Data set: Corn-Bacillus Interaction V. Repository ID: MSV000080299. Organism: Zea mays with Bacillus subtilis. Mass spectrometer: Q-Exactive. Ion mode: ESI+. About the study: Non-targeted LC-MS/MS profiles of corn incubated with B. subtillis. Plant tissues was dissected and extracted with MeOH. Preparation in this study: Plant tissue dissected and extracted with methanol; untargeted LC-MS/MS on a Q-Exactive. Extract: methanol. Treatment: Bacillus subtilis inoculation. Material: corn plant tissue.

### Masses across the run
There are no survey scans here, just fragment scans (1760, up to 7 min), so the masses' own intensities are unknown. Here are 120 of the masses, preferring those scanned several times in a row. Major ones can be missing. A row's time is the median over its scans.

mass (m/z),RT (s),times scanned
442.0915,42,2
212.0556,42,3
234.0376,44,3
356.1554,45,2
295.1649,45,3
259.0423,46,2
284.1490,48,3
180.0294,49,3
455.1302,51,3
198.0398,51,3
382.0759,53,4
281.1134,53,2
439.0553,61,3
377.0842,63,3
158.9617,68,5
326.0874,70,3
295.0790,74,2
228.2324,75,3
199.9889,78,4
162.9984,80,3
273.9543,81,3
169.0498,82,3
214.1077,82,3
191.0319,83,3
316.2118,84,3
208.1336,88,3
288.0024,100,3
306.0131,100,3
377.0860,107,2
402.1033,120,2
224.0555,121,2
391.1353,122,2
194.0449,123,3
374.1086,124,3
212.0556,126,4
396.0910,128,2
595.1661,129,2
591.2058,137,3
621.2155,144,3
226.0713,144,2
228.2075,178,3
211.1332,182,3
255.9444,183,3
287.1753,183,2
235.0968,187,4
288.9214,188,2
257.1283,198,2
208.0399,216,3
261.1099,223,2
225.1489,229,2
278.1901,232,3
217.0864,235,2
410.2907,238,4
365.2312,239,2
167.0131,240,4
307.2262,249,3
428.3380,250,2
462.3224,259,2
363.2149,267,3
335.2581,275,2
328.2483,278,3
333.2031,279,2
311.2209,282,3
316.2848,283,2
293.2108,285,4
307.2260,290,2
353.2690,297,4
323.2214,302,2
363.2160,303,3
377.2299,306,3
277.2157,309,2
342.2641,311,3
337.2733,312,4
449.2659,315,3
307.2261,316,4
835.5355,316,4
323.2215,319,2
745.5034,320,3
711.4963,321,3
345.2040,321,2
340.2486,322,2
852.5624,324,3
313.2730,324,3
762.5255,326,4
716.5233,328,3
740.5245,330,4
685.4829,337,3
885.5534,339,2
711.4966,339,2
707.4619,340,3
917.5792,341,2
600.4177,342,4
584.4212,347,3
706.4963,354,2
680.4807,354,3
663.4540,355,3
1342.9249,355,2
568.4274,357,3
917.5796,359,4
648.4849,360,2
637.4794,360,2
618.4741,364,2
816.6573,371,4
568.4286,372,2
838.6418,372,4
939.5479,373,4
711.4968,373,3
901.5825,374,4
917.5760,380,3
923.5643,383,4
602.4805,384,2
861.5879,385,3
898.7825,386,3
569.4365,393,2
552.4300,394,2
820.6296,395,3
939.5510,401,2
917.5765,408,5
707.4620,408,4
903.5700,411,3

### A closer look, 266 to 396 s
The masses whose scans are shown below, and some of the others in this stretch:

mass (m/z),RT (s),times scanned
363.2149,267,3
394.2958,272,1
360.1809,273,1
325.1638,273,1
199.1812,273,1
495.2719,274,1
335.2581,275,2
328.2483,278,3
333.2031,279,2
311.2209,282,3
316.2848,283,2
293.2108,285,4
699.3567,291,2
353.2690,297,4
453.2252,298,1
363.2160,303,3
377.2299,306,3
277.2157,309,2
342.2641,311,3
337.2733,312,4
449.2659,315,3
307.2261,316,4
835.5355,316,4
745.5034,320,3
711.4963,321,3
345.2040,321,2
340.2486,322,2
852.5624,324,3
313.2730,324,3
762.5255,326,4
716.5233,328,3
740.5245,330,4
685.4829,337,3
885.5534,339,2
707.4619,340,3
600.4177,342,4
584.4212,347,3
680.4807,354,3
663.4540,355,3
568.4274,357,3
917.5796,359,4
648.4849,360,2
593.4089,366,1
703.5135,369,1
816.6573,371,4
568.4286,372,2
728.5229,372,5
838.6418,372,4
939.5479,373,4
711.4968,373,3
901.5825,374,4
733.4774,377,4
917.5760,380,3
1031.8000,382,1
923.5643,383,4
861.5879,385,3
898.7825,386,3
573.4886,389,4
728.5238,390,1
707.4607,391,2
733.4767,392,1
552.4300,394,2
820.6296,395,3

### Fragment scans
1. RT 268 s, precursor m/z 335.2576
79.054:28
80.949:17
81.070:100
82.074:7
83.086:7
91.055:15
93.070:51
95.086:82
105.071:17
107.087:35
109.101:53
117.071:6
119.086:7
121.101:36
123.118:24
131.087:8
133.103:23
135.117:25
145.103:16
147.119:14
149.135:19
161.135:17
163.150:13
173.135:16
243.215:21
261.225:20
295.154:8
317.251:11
Formula candidates: C21H35O3+ 0.86. Assuming C21H35O3+: fragment formulas: 135.117 C10H15+, 121.101 C9H13+, 119.086 C9H11+, 109.101 C8H13+, 95.086 C7H11+, 93.070 C7H9+, 91.055 C7H7+, 83.086 C6H11+, 81.070 C6H9+, 79.054 C6H7+. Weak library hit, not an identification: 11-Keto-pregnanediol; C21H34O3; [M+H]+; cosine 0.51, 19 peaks.

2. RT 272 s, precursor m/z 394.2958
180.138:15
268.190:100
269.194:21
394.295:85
Tentative composition C23H40NO4+. A better scan would help confirm this.
Annotated peaks:
- 394.295 precursor
- 268.190 C15H26NO3+ (loss of C8H14O)
- 180.138 C11H18NO+

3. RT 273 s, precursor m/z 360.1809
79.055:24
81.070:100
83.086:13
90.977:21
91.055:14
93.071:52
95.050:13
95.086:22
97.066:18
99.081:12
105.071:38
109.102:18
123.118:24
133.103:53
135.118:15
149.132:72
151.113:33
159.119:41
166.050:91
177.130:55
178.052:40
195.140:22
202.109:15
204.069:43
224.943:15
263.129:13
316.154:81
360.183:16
Tentative composition C20H26NO5+.
Annotated peaks:
- 360.183 precursor
- 316.154 C18H22NO4+ (loss of C2H4O)
- 263.129 C15H19O4+ (loss of C5H7NO)
- 166.050 C8H8NO3+ (loss of C12H18O2)
- 149.132 C11H17+
- 135.118 C10H15+
- 123.118 C9H15+
- 105.071 C8H9+
- 99.081 C6H11O+
- 95.086 C7H11+
- 95.050 C6H7O+
- 93.071 C7H9+
- 91.055 C7H7+
- 83.086 C6H11+
- 81.070 C6H9+
- 79.055 C6H7+
Possible structures for C20H25NO5 [M+H]+ (probability):
- CC1C=CC2CCCCC2C1C(=O)C1C(=O)N2CCC3C(=O)OC1C32O: 0.26
- CC1C=CC2CCCCC2C1C(=O)C1=CC2(O)C(C(=O)O)CCN2C1=O: 0.03
- something else: 0.71

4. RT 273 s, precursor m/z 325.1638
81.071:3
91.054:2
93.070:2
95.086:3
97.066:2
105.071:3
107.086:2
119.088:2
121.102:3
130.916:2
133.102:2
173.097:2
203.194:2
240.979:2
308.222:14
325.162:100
Tentative composition C15H26NaO6+. This ion alone may not settle the call.

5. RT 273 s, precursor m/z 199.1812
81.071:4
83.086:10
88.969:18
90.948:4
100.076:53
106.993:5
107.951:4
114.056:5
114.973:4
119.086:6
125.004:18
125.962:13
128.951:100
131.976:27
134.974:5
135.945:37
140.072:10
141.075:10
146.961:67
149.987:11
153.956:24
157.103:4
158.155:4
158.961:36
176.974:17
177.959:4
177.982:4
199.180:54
Tentative composition C11H23N2O+. This spectrum alone may not be enough to confirm it. Much of the strong signal is not assigned to this ion.

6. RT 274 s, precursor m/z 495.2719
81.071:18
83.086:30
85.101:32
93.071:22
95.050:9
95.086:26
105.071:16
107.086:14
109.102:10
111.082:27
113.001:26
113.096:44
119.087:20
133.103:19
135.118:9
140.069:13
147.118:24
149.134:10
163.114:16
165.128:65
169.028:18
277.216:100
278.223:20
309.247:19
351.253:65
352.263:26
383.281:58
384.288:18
By mass alone: 165.128 C11H17O+, 135.118 C10H15+, 109.102 C8H13+, 107.086 C8H11+, 105.071 C8H9+, 95.086 C7H11+, 95.050 C6H7O+, 85.101 C6H13+, 83.086 C6H11+, 81.071 C6H9+. Formula: undetermined. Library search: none.

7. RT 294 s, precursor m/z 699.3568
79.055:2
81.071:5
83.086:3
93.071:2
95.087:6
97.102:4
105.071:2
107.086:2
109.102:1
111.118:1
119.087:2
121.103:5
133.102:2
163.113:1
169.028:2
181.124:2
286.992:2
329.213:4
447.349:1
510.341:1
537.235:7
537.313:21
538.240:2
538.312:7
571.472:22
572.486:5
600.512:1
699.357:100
By mass alone: 111.118 C8H15+, 107.086 C8H11+, 105.071 C8H9+, 97.102 C7H13+, 95.087 C7H11+, 93.071 C7H9+, 83.086 C6H11+, 79.055 C6H7+. Formula: undetermined. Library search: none.

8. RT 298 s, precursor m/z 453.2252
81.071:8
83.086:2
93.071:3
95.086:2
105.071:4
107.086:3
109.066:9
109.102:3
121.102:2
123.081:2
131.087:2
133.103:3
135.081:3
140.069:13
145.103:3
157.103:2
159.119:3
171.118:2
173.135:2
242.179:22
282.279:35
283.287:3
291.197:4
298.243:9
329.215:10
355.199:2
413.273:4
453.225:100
The ion is C25H34NaO6+. This ion alone may not settle the call.

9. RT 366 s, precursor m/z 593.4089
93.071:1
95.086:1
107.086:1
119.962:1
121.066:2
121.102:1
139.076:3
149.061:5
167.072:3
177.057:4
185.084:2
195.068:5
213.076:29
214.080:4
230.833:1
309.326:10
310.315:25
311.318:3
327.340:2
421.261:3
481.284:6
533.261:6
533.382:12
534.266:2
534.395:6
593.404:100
By mass alone: 139.076 C8H11O2+, 121.066 C8H9O+, 95.086 C7H11+. Formula: undetermined. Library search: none.

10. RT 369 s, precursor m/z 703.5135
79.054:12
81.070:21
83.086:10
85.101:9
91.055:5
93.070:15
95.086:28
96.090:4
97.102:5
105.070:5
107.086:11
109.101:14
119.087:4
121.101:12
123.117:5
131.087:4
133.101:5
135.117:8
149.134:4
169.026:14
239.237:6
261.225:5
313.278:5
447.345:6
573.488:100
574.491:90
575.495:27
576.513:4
By mass alone: 135.117 C10H15+, 123.117 C9H15+, 121.101 C9H13+, 109.101 C8H13+, 107.086 C8H11+, 105.070 C8H9+, 95.086 C7H11+, 93.070 C7H9+, 85.101 C6H13+, 83.086 C6H11+, 81.070 C6H9+, 79.054 C6H7+. Formula: undetermined. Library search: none.

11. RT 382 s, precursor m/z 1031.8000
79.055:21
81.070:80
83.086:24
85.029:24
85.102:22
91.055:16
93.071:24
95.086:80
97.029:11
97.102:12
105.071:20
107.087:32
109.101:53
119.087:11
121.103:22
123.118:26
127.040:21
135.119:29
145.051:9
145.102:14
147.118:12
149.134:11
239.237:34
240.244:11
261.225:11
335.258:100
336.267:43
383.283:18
By mass alone: 145.102 C11H13+, 109.101 C8H13+, 97.102 C7H13+, 97.029 C5H5O2+, 95.086 C7H11+, 91.055 C7H7+, 85.102 C6H13+, 85.029 C4H5O2+, 83.086 C6H11+, 81.070 C6H9+, 79.055 C6H7+. Possible markers: 91.055 (benzyl or tropylium). Formula: undetermined. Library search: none.

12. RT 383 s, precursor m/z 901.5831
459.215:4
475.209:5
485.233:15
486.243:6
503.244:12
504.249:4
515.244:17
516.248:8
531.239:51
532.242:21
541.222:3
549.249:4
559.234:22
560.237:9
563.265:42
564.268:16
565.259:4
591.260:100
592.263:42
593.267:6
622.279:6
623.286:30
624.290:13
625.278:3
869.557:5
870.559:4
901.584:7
Likely formula C56H76N4O6 ([M+H]+, ion C56H77N4O6+).
Annotated peaks:
- 901.584 precursor
- 869.557 C55H73N4O5+ (loss of CH4O)
- 623.286 C36H39N4O6+
- 591.260 C35H35N4O5+
- 563.265 C34H35N4O4+
- 559.234 C34H31N4O4+
- 549.249 C33H33N4O4+
- 531.239 C33H31N4O3+
- 486.243 C34H32NO2+
- 475.209 C29H31O6+
- 459.215 C29H31O5+
Possible structures for C56H76N4O6 [M+H]+ (probability):
- C=CC1=C(C)C2=NC1=CC1=NC(=CC3=C(C)C4=C(O)C(OC)(C(=O)OC)C(=C5NC(=C2)C(C)C5CCC(=O)OCC=C(C)CCCC(C)CCCC(C)CCCC(C)C)C4=N3)C(CC)=C1C: 0.19
- something else: 0.81

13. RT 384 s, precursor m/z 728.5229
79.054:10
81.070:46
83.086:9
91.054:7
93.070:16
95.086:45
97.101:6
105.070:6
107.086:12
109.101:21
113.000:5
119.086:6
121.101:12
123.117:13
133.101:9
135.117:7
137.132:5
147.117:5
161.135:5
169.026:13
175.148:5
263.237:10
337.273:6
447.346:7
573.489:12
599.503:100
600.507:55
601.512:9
[M+NH4]+ of C40H71O8P; probably CCCCCC=CCC=CCCCCCCCC(=O)OCC(COP(=O)(O)OC)OC(=O)CCCCCCCC=CCC=CCCCCC or a near isomer.
Annotated peaks:
- 599.503 C39H67O4+
- 573.489 C37H65O4+ (loss of C3H10NO4P)
- 447.346 C28H47O4+
- 337.273 C21H37O3+
- 263.237 C18H31O+
- 175.148 C13H19+
- 169.026 C4H10O5P+
- 147.117 C11H15+
- 137.132 C10H17+
- 135.117 C10H15+
- 133.101 C10H13+
- 123.117 C9H15+
- 121.101 C9H13+
- 119.086 C9H11+
- 113.000 CH6O4P+
- 109.101 C8H13+
- 107.086 C8H11+
- 105.070 C8H9+
- 97.101 C7H13+
- 95.086 C7H11+
- 93.070 C7H9+
- 91.054 C7H7+
- 83.086 C6H11+
- 81.070 C6H9+
- 79.054 C6H7+

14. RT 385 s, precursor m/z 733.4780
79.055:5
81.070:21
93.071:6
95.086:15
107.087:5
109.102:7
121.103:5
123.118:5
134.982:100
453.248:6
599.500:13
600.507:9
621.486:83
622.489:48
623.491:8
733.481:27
Tentatively CCCCCC=CCC=CCCCCCCCC(=O)OCC(COP(=O)(O)OC)OC(=O)CCCCCCCC=CCC=CCCCCC or a related isomer (C40H71O8P, [M+Na]+). A better scan would help confirm this.
Annotated peaks:
- 733.481 precursor
- 134.982 CH5NaO4P+
- 95.086 C7H11+
- 93.071 C7H9+
- 81.070 C6H9+
- 79.055 C6H7+

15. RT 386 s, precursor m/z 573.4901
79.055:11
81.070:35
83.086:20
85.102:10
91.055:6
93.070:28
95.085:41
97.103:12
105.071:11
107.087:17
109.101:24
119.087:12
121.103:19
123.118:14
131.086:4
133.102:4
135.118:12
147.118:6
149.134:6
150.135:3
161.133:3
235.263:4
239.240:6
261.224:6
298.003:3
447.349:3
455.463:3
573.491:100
By mass alone: 161.133 C12H17+, 131.086 C10H11+, 109.101 C8H13+, 105.071 C8H9+, 95.085 C7H11+, 93.070 C7H9+, 91.055 C7H7+, 85.102 C6H13+, 83.086 C6H11+, 81.070 C6H9+, 79.055 C6H7+. Formula: undetermined. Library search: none.

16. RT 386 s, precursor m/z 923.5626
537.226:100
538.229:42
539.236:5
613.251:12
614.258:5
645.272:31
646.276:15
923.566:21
Tentative composition C56H76N4NaO6+. This ion alone may not settle the call.
Annotated peaks:
- 923.566 precursor
- 539.236 C36H31N2O3+

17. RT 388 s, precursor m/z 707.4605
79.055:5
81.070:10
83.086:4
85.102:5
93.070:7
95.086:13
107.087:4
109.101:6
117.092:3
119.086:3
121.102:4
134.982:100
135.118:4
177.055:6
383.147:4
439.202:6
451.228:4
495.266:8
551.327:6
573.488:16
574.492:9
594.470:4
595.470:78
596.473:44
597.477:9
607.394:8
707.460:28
Tentative composition C38H69NaO8P+. A better scan would help confirm this.
Annotated peaks:
- 707.460 precursor
- 177.055 C10H9O3+
- 134.982 CH5NaO4P+
- 109.101 C8H13+
- 95.086 C7H11+
- 93.070 C7H9+
- 85.102 C6H13+
- 81.070 C6H9+
- 79.055 C6H7+
Possible structures for C38H69O8P [M+Na]+ (probability):
- CCC=CCC=CCC=CCCCCCCCC(=O)OC(COC(=O)CCCCCCCCCCCCCCC)COP(=O)(O)OC: 0.12
- CCCC=CCC=CCCCCCCCC(=O)OC(COC(=O)CCCCCCCC=CCCCCCCCC)COP(=O)(O)OC: 0.04
- CCC=CCC=CCC=CCCCCCCCCCC(=O)OC(COC(=O)CCCCCCCCCCCCC)COP(=O)(O)OC: 0.04
- something else: 0.80

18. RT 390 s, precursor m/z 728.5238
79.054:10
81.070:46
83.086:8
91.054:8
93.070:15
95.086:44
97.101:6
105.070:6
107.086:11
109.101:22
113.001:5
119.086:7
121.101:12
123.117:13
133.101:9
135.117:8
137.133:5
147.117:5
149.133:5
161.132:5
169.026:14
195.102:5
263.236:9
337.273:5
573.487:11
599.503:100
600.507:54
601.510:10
[M+NH4]+ of C40H71O8P; probably CCCCCC=CCC=CCCCCCCCC(=O)OCC(COP(=O)(O)OC)OC(=O)CCCCCCCC=CCC=CCCCCC or a near isomer.
Annotated peaks:
- 599.503 C39H67O4+
- 573.487 C37H65O4+ (loss of C3H10NO4P)
- 337.273 C21H37O3+
- 263.236 C18H31O+
- 195.102 C11H15O3+
- 169.026 C4H10O5P+
- 161.132 C12H17+
- 149.133 C11H17+
- 147.117 C11H15+
- 137.133 C10H17+
- 135.117 C10H15+
- 133.101 C10H13+
- 123.117 C9H15+
- 121.101 C9H13+
- 119.086 C9H11+
- 109.101 C8H13+
- 107.086 C8H11+
- 105.070 C8H9+
- 97.101 C7H13+
- 95.086 C7H11+
- 93.070 C7H9+
- 91.054 C7H7+
- 83.086 C6H11+
- 81.070 C6H9+
- 79.054 C6H7+

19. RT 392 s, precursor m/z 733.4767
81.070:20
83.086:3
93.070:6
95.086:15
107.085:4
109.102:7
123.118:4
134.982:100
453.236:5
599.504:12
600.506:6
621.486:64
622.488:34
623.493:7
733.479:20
Tentatively CCCCCC=CCC=CCCCCCCCC(=O)OCC(COP(=O)(O)OC)OC(=O)CCCCCCCC=CCC=CCCCCC or a related isomer (C40H71O8P, [M+Na]+).
Annotated peaks:
- 733.479 precursor
- 453.236 C22H39NaO6P+
- 134.982 CH5NaO4P+
- 95.086 C7H11+
- 93.070 C7H9+
- 81.070 C6H9+

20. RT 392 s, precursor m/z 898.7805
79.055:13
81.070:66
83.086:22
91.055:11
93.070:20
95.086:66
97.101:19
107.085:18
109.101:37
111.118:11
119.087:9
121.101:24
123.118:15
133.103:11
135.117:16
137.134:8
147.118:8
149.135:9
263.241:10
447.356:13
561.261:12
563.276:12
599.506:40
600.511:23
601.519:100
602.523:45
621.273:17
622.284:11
Tentative composition C57H104NO6+.
Annotated peaks:
- 601.519 C39H69O4+
- 600.511 C39H68O4+•
- 599.506 C39H67O4+
- 135.117 C10H15+
- 121.101 C9H13+
- 109.101 C8H13+
- 107.085 C8H11+
- 97.101 C7H13+
- 95.086 C7H11+
- 93.070 C7H9+
- 91.055 C7H7+
- 83.086 C6H11+
- 81.070 C6H9+
- 79.055 C6H7+

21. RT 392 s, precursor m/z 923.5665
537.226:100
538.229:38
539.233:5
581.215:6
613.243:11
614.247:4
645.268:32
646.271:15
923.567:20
Tentative composition C56H76N4NaO6+. This ion alone may not settle the call.
Annotated peaks:
- 923.567 precursor
- 613.243 C35H34N4NaO5+
- 581.215 C34H30N4NaO4+

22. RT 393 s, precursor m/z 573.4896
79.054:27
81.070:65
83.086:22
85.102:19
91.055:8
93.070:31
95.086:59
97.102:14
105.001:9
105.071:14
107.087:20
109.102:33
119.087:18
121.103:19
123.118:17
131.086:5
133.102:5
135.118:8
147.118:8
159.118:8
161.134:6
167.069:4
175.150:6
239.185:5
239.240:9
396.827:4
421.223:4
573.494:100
By mass alone: 135.118 C10H15+, 133.102 C10H13+, 131.086 C10H11+, 105.071 C8H9+, 97.102 C7H13+, 95.086 C7H11+, 93.070 C7H9+, 91.055 C7H7+, 85.102 C6H13+, 83.086 C6H11+, 81.070 C6H9+, 79.054 C6H7+. Formula: undetermined. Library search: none.

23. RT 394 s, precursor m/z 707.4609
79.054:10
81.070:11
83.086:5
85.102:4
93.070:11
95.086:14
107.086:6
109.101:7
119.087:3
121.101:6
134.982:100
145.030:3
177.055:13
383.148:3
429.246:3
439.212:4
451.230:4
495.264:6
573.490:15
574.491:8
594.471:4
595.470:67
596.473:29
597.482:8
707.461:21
Tentative composition C38H69NaO8P+. A better scan would help confirm this.
Annotated peaks:
- 707.461 precursor
- 597.482 C37H66NaO4+ (loss of CH3O4P)
- 573.490 C37H65O4+ (loss of CH4NaO4P)
- 177.055 C10H9O3+
- 134.982 CH5NaO4P+
- 121.101 C9H13+
- 109.101 C8H13+
- 107.086 C8H11+
- 95.086 C7H11+
- 93.070 C7H9+
- 85.102 C6H13+
- 83.086 C6H11+
- 81.070 C6H9+
- 79.054 C6H7+
Possible structures for C38H69O8P [M+Na]+ (probability):
- CCC=CCC=CCC=CCCCCCCCC(=O)OC(COC(=O)CCCCCCCCCCCCCCC)COP(=O)(O)OC: 0.11
- CCCC=CCC=CCCCCCCCC(=O)OC(COC(=O)CCCCCCCC=CCCCCCCCC)COP(=O)(O)OC: 0.04
- CCC=CCC=CCC=CCCCCCCCCCC(=O)OC(COC(=O)CCCCCCCCCCCCC)COP(=O)(O)OC: 0.04
- something else: 0.81

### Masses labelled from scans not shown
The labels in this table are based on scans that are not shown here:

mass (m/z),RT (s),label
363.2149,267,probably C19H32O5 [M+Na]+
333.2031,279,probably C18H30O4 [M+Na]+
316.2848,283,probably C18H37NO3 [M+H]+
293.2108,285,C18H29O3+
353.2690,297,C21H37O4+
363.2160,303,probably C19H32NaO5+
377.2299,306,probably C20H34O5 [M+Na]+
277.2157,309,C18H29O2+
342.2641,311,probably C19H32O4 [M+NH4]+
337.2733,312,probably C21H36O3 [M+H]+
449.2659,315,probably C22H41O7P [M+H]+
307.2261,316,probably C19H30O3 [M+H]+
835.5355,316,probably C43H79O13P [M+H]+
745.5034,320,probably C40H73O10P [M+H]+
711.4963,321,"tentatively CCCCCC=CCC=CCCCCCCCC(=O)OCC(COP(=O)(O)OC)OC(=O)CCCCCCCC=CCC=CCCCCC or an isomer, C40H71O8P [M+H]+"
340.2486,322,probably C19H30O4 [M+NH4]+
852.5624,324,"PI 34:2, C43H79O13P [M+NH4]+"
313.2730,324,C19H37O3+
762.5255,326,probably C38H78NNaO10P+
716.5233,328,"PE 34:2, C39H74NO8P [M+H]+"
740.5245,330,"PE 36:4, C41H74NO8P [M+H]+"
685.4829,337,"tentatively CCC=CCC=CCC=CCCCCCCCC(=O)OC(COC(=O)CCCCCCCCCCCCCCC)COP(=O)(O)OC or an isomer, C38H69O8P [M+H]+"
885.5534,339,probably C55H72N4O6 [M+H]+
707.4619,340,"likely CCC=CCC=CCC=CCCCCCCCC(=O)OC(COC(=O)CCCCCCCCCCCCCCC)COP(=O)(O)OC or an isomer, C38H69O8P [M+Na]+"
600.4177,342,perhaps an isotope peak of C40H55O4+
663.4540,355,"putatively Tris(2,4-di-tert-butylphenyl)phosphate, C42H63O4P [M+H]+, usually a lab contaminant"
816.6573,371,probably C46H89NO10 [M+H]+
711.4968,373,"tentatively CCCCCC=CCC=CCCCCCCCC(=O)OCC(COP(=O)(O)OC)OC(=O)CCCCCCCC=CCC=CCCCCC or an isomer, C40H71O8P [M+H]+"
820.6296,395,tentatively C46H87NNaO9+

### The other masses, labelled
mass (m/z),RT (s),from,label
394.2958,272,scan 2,tentatively C23H40NO4+
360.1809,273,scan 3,tentatively C20H26NO5+
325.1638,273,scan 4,tentatively C15H26NaO6+
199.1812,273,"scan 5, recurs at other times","tentatively C11H23N2O+ (the spectrum may be mixed) (perhaps background, or a peak's tail)"
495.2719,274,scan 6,unlabelled
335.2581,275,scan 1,unlabelled
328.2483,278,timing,probably [M+NH4]+ of the molecule that gives 333.2031 (C18H30O4)
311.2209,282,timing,probably [M+H]+ of the molecule that gives 333.2031 (C18H30O4)
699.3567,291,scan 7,unlabelled
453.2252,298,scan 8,probably C25H34NaO6+
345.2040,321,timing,probably [M+Na]+ of the molecule that gives 340.2486 (C19H30O4)
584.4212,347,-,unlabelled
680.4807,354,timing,"probably [M+NH4]+ of the molecule that gives 663.4540 (putatively Tris(2,4-di-tert-butylphenyl)phosphate), usually a lab contaminant"
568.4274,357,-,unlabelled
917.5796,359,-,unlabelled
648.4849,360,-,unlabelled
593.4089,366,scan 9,unlabelled
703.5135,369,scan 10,unlabelled
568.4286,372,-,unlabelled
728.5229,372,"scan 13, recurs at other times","likely CCCCCC=CCC=CCCCCCCCC(=O)OCC(COP(=O)(O)OC)OC(=O)CCCCCCCC=CCC=CCCCCC or an isomer, C40H71O8P [M+NH4]+ (perhaps background, or a peak's tail)"
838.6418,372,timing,probably [M+Na]+ of the molecule that gives 816.6573 (C46H89NO10)
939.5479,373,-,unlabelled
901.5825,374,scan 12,probably C56H76N4O6 [M+H]+
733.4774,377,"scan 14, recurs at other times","tentatively CCCCCC=CCC=CCCCCCCCC(=O)OCC(COP(=O)(O)OC)OC(=O)CCCCCCCC=CCC=CCCCCC or an isomer, C40H71O8P [M+Na]+ (perhaps background, or a peak's tail)"
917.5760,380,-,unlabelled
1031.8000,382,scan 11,unlabelled
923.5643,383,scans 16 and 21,tentatively C56H76N4NaO6+
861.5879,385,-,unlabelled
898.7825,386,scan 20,tentatively C57H104NO6+
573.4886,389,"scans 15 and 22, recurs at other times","unlabelled (perhaps background, or a peak's tail)"
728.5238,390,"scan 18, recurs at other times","likely CCCCCC=CCC=CCCCCCCCC(=O)OCC(COP(=O)(O)OC)OC(=O)CCCCCCCC=CCC=CCCCCC or an isomer, C40H71O8P [M+NH4]+ (perhaps background, or a peak's tail)"
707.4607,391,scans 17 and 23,tentatively C38H69NaO8P+
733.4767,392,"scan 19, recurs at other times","tentatively CCCCCC=CCC=CCCCCCCCC(=O)OCC(COP(=O)(O)OC)OC(=O)CCCCCCCC=CCC=CCCCCC or an isomer, C40H71O8P [M+Na]+ (perhaps background, or a peak's tail)"
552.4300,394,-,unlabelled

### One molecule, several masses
- At 279 s, 3 masses probably come from one molecule, C18H30O4: 333.2031 [M+Na]+, 311.2209 [M+H]+ and 328.2483 [M+NH4]+.
- At 322 s, 2 masses probably come from one molecule, C19H30O4: 340.2486 [M+NH4]+ and 345.2040 [M+Na]+.
- At 355 s, 2 masses probably come from one molecule, putatively Tris(2,4-di-tert-butylphenyl)phosphate (C42H63O4P), usually a lab contaminant: 663.4540 [M+H]+ and 680.4807 [M+NH4]+.
- At 371 s, 2 masses probably come from one molecule, C46H89NO10: 816.6573 [M+H]+ and 838.6418 [M+Na]+.